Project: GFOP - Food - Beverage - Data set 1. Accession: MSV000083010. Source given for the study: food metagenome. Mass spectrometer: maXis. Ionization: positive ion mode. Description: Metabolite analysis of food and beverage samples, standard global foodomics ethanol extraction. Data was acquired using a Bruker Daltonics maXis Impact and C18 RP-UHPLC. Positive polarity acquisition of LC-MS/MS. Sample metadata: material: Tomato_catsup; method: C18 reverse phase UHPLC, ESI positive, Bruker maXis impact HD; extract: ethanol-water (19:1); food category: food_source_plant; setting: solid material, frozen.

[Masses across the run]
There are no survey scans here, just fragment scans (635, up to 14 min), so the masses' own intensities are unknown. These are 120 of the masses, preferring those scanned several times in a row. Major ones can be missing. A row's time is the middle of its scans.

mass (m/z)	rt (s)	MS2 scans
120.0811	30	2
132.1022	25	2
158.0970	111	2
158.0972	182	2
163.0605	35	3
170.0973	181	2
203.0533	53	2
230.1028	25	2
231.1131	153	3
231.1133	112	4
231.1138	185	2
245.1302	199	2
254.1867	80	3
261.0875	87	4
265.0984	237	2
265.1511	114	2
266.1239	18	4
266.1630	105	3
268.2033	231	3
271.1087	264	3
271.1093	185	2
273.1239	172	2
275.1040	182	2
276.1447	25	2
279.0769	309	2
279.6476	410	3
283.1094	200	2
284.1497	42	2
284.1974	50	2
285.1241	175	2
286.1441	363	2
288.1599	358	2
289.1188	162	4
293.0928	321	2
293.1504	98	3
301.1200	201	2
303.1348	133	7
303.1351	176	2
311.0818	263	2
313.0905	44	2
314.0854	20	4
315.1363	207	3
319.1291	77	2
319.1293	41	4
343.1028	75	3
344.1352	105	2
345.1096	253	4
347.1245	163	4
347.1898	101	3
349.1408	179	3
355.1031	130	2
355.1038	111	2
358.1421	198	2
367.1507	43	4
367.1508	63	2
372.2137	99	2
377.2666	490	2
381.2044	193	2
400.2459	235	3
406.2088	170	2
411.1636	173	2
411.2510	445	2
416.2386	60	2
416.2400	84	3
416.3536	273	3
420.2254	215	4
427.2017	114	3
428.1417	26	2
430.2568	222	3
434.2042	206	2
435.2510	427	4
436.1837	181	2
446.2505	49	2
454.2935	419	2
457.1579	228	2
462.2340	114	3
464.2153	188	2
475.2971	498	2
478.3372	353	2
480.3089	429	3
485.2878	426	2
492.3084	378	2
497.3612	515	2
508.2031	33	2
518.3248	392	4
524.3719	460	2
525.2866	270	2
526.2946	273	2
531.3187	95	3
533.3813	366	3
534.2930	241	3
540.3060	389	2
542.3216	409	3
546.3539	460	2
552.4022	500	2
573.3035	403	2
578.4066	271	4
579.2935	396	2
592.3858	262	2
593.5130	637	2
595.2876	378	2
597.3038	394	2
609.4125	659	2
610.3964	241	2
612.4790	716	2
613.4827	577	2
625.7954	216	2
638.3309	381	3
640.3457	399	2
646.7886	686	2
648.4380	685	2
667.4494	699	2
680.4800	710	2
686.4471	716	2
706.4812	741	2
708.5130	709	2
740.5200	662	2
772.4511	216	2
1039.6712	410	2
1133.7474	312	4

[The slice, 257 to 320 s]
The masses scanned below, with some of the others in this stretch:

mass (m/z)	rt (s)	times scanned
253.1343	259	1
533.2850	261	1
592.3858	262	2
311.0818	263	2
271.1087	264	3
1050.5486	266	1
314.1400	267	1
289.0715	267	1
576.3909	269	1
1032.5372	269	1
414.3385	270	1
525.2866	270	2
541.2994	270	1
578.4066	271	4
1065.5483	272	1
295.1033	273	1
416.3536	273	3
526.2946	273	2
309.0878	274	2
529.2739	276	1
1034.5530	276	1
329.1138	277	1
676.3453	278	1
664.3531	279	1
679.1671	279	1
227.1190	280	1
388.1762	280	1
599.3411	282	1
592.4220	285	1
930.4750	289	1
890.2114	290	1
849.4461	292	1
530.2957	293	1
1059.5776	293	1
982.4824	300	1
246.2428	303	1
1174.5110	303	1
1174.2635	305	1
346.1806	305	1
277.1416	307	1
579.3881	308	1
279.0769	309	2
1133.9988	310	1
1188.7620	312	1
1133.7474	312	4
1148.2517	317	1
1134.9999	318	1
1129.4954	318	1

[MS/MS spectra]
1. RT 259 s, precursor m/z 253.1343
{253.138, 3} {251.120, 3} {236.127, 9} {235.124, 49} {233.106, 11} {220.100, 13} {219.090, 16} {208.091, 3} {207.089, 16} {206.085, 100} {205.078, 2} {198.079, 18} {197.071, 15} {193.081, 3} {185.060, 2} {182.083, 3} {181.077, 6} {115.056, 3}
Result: Ion C16H17N2O+, likely [M+H]+ of C16H16N2O; structure open.
Annotated peaks: 181.077 C12H9N2+ loss of C4H8O | 197.071 C12H9N2O+ loss of C4H8 | 198.079 C12H10N2O+• | 206.085 C14H10N2+• | 220.100 C15H12N2+• | 235.124 C16H15N2+ loss of H2O

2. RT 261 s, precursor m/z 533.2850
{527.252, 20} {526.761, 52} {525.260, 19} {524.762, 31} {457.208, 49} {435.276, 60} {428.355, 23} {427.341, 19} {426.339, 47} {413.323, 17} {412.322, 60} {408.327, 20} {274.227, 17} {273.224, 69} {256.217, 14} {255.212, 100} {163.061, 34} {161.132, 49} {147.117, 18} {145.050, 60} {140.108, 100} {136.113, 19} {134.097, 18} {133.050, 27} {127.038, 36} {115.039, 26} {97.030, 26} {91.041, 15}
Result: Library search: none. No confident formula. Small ions: 161.132 C12H17+, 147.117 C11H15+, 140.108 C8H14NO+, 136.113 C9H14N+, 134.097 C9H12N+, 115.039 C5H7O3+.

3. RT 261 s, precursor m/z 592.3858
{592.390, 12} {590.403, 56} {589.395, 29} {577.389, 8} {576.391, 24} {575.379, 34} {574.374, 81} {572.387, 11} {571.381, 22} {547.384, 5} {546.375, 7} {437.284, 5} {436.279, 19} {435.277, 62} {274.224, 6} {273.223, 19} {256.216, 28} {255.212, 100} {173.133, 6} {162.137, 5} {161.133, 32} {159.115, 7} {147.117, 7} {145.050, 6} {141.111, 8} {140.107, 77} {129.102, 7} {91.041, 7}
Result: Ion C33H54NO8+, likely [M+H]+ of C33H53NO8; structure open. Class: Steroids and steroid derivatives.
Annotated peaks: 140.107 C8H14NO+ | 145.050 C6H9O4+ | 147.117 C11H15+ | 161.133 C12H17+ | 173.133 C13H17+ | 255.212 C19H27+ | 273.223 C19H29O+ | 435.277 C25H39O6+ | 574.374 C33H52NO7+ loss of H2O | 592.390 C33H54NO8+ (precursor)

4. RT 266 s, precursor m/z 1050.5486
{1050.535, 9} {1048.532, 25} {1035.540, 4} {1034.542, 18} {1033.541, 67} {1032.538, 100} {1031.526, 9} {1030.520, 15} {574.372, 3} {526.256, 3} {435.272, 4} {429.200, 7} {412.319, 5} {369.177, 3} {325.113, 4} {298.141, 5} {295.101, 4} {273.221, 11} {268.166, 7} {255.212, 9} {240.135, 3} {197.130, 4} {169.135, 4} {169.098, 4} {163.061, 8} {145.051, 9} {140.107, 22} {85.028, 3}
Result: Best ion formula, uncertain: C50H84NO22+. Another ion of the same compound would help confirm this.
Annotated peaks: 140.107 C8H14NO+ | 145.051 C6H9O4+ | 163.061 C6H11O5+ | 255.212 C19H27+ | 273.221 C19H29O+ | 429.200 C17H33O12+ | 1032.538 C50H82NO21+ loss of H2O

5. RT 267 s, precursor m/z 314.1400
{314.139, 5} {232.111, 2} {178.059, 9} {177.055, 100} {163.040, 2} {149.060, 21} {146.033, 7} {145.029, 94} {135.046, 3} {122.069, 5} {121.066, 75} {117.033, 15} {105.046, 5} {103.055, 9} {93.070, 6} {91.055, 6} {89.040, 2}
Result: Level 2: feruloyltyramine | C18H19NO4 | [M+H]+ | C(O)(C=Cc1ccc(O)c(OC)c1)=NCCc1ccc(O)cc1. Belongs to Phenols.
Annotated peaks: 89.040 C7H5+ | 91.055 C7H7+ benzyl/tropylium | 93.070 C7H9+ | 103.055 C8H7+ | 121.066 C8H9O+ (piece *CCc1ccc(O)cc1) | 145.029 C9H5O2+ | 149.060 C9H9O2+ (piece *C=Cc1ccc(O)c(OC)c1) | 163.040 C9H7O3+ | 177.055 C10H9O3+ | 314.139 C18H20NO4+ (precursor)

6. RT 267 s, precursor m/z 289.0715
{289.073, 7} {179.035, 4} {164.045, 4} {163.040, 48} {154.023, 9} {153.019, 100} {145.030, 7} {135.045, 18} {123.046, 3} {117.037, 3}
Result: [M+H]+, C15H12O6, O=C1CC(c2ccc(O)c(O)c2)Oc2cc(O)cc(O)c21, Eriodictyol [level 2] Could also be 3-(3,4-Dihydroxyphenyl)-1-(2,4,6-trihydroxyphenyl)prop-2-en-1-one (O=C(C=Cc1ccc(O)c(O)c1)c1c(O)cc(O)cc1O).
Annotated peaks: 135.045 C8H7O2+ | 153.019 C7H5O4+ | 163.040 C9H7O3+ | 179.035 C9H7O4+ | 289.073 C15H13O6+ (precursor)

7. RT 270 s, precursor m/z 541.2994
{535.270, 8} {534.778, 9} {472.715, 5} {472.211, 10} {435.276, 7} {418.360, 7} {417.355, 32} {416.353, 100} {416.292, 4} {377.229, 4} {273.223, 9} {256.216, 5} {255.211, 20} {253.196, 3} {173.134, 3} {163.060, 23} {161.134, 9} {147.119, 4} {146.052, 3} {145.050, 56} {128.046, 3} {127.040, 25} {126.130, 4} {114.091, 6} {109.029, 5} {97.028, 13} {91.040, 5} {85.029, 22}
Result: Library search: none. No confident formula. Small ions: 145.050 C6H9O4+, 127.040 C6H7O3+, 91.040 C3H7O3+, 85.029 C4H5O2+.

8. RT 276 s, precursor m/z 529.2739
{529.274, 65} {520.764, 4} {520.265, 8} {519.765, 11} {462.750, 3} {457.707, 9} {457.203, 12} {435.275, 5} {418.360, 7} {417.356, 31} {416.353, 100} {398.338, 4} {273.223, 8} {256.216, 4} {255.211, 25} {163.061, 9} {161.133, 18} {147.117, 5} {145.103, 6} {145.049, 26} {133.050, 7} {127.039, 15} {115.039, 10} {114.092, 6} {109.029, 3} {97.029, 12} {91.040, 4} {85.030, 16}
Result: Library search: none. No confident formula. Small ions: 161.133 C12H17+, 115.039 C5H7O3+, 114.092 C6H12NO+, 97.029 C5H5O2+.

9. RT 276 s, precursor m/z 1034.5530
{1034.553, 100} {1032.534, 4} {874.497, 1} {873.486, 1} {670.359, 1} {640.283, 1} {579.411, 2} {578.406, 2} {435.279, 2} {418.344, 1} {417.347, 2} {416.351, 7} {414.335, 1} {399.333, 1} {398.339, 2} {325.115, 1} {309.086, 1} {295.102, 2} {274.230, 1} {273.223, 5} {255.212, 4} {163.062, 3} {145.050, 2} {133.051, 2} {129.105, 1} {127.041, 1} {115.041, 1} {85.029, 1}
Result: [M+H]+ of C50H83NO21; probably Tomatine, CC1CCC2(NC1)OC1CC3C4CCC5CC(OC6OC(CO)C(OC7OC(CO)C(O)C(OC8OCC(O)C(O)C8O)C7OC7OC(CO)C(O)C(O)C7O)C(O)C6O)CCC5(C)C4CCC3(C)C1C2C or a near isomer.
Annotated peaks: 85.029 C4H5O2+ | 145.050 C6H9O4+ | 255.212 C19H27+ | 273.223 C19H29O+ | 295.102 C11H19O9+ | 309.086 C14H15NO7+• | 325.115 C12H21O10+ | 435.279 C28H37NO3+• | 578.406 C33H56NO7+ | 579.411 C30H59O10+ | 640.283 C27H46NO16+ | 670.359 C34H54O13+• | 873.486 C44H73O17+ | 874.497 C47H72NO14+ | 1034.553 C50H84NO21+ (precursor)

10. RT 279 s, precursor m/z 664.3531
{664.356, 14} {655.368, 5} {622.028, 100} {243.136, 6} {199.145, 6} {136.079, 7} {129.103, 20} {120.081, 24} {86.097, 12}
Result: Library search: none. No confident formula. Small ions: 129.103 C6H13N2O+, 120.081 C8H10N+, 86.097 C5H12N+. Often a marker: 120.081 (phenylalanine immonium); isomers are possible.

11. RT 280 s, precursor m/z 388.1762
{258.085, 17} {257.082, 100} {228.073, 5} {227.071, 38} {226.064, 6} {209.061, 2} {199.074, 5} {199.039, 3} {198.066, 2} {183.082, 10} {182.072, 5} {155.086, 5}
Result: Ion C21H26NO6+, likely [M+NH4]+ of C21H22O6; structure open.
Annotated peaks: 155.086 C12H11+ | 227.071 C14H11O3+ | 257.082 C15H13O4+

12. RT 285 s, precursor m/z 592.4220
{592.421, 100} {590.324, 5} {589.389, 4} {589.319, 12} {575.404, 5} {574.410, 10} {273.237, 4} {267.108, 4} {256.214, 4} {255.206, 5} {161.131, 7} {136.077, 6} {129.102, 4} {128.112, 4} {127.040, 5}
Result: Best ion formula, uncertain: C34H58NO7+.

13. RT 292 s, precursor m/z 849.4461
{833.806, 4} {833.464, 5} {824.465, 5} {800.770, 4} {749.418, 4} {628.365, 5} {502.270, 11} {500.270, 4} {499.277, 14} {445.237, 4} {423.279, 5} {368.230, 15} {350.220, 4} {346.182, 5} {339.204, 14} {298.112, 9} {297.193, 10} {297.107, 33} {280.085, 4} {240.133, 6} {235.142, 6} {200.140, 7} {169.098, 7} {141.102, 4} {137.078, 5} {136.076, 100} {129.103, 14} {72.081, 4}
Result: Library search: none. No confident formula. Small ions: 136.076 C8H10NO+, 129.103 C6H13N2O+. Often a marker: 136.076 (tyrosine immonium); isomers are possible.

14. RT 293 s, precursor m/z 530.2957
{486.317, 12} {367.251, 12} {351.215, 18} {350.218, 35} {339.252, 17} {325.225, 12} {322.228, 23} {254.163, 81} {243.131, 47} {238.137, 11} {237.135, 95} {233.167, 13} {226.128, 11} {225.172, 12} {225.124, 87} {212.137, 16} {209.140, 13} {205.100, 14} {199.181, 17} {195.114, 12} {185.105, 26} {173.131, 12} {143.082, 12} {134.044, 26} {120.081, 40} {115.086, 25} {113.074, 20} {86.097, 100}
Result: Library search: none. No confident formula. Small ions: 143.082 C6H11N2O2+, 120.081 C8H10N+, 86.097 C5H12N+. Often a marker: 120.081 (phenylalanine immonium), 86.097 (leucine or isoleucine immonium); isomers are possible.

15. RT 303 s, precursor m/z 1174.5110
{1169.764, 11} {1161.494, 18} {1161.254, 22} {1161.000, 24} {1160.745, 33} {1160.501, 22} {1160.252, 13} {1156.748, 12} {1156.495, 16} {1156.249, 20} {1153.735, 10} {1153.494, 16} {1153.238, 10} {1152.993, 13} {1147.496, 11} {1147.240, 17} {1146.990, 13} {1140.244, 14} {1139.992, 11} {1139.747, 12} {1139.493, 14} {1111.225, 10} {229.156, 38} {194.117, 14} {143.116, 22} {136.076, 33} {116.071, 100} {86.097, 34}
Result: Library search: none. No confident formula. Small ions: 116.071 C5H10NO2+, 86.097 C5H12N+. Often a marker: 86.097 (leucine or isoleucine immonium); isomers are possible.

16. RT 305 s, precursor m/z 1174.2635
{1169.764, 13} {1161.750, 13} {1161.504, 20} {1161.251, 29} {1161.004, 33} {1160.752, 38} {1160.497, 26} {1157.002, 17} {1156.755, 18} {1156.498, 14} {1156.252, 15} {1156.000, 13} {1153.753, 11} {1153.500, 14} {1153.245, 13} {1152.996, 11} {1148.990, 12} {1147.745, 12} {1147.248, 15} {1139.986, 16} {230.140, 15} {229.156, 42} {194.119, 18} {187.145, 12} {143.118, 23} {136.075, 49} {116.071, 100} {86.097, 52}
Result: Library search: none. No confident formula. Small ions: 143.118 C7H15N2O+, 116.071 C5H10NO2+, 86.097 C5H12N+. Often a marker: 86.097 (leucine or isoleucine immonium); isomers are possible.

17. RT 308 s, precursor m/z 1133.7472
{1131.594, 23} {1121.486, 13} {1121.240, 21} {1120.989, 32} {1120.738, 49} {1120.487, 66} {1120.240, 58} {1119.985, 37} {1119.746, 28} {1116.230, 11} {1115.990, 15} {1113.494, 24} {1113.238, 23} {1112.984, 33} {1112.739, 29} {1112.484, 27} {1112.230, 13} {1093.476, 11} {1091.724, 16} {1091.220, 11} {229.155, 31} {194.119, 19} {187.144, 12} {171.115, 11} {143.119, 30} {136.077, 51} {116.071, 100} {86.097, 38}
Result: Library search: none. No confident formula. Small ions: 143.119 C7H15N2O+, 136.077 C8H10NO+, 116.071 C5H10NO2+, 86.097 C5H12N+. Often a marker: 136.077 (tyrosine immonium), 86.097 (leucine or isoleucine immonium); isomers are possible.

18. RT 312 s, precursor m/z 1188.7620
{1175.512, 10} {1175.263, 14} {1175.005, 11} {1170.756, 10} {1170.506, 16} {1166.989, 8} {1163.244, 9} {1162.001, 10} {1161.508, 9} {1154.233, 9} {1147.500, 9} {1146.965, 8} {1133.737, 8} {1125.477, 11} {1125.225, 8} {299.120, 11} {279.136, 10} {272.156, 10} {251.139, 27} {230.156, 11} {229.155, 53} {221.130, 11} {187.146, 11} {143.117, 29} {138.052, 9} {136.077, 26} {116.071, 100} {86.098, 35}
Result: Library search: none. No confident formula. Losses from the precursor: H2O to 1170.756. Small ions: 136.077 C8H10NO+, 116.071 C5H10NO2+. Often a marker: 136.077 (tyrosine immonium); isomers are possible.

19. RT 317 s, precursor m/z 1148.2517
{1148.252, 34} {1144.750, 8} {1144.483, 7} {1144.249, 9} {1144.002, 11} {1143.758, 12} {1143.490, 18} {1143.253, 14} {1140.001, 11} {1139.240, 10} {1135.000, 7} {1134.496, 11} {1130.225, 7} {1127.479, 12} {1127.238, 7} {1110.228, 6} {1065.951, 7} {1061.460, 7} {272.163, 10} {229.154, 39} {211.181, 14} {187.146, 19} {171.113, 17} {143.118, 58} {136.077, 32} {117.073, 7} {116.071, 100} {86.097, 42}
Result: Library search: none. No confident formula. Small ions: 143.118 C7H15N2O+, 136.077 C8H10NO+, 116.071 C5H10NO2+, 86.097 C5H12N+. Often a marker: 136.077 (tyrosine immonium), 86.097 (leucine or isoleucine immonium); isomers are possible.

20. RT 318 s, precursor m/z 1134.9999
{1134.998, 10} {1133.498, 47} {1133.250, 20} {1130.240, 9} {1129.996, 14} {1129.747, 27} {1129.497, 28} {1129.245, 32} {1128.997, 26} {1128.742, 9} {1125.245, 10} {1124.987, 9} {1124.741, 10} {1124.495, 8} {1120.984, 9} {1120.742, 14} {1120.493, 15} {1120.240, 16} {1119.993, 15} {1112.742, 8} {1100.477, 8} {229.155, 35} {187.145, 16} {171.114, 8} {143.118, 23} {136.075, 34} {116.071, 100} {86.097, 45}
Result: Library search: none. No confident formula. Small ions: 143.118 C7H15N2O+, 116.071 C5H10NO2+, 86.097 C5H12N+. Often a marker: 86.097 (leucine or isoleucine immonium); isomers are possible.

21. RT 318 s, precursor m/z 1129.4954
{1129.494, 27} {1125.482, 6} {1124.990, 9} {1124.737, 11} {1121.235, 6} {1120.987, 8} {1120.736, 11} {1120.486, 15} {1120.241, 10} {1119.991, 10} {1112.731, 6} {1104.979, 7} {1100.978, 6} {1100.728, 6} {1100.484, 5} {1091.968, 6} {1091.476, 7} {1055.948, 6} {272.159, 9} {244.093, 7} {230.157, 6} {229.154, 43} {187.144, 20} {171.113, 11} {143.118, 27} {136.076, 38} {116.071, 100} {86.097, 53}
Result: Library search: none. No confident formula. Small ions: 136.076 C8H10NO+, 116.071 C5H10NO2+, 86.097 C5H12N+. Often a marker: 136.076 (tyrosine immonium), 86.097 (leucine or isoleucine immonium); isomers are possible.

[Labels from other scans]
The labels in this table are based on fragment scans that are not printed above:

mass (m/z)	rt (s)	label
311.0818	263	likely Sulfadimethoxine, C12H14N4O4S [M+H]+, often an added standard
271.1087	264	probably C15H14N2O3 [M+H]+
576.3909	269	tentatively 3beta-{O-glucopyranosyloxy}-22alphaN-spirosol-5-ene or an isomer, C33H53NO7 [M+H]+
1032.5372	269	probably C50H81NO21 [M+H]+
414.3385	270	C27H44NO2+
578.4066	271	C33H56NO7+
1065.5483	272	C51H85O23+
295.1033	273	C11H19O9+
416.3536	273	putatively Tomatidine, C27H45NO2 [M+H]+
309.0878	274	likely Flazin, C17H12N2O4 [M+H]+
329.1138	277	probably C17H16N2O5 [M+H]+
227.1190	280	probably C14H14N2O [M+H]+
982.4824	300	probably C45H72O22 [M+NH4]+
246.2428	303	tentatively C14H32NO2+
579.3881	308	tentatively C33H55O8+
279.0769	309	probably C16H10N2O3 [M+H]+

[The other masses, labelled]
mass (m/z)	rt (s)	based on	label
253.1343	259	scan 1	probably C16H16N2O [M+H]+
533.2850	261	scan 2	unassigned
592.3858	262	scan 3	probably C33H53NO8 [M+H]+
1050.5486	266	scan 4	tentatively C50H84NO22+
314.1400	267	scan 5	putatively feruloyltyramine, C18H19NO4 [M+H]+
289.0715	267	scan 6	putatively Eriodictyol or an isomer, C15H12O6 [M+H]+
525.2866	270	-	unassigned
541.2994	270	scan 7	unassigned
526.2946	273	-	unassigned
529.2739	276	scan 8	unassigned
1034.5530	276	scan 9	likely Tomatine or an isomer, C50H83NO21 [M+H]+
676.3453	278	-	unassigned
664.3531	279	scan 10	unassigned
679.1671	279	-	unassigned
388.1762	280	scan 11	probably C21H22O6 [M+NH4]+
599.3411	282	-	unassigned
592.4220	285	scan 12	tentatively C34H58NO7+
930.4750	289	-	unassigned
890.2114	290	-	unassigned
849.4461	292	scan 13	unassigned
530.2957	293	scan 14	unassigned
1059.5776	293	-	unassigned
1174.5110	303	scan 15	unassigned
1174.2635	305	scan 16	unassigned
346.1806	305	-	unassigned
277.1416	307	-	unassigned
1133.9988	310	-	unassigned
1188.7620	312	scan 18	unassigned
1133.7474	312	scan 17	unassigned
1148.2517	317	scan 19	unassigned
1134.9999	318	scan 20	unassigned
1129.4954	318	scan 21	unassigned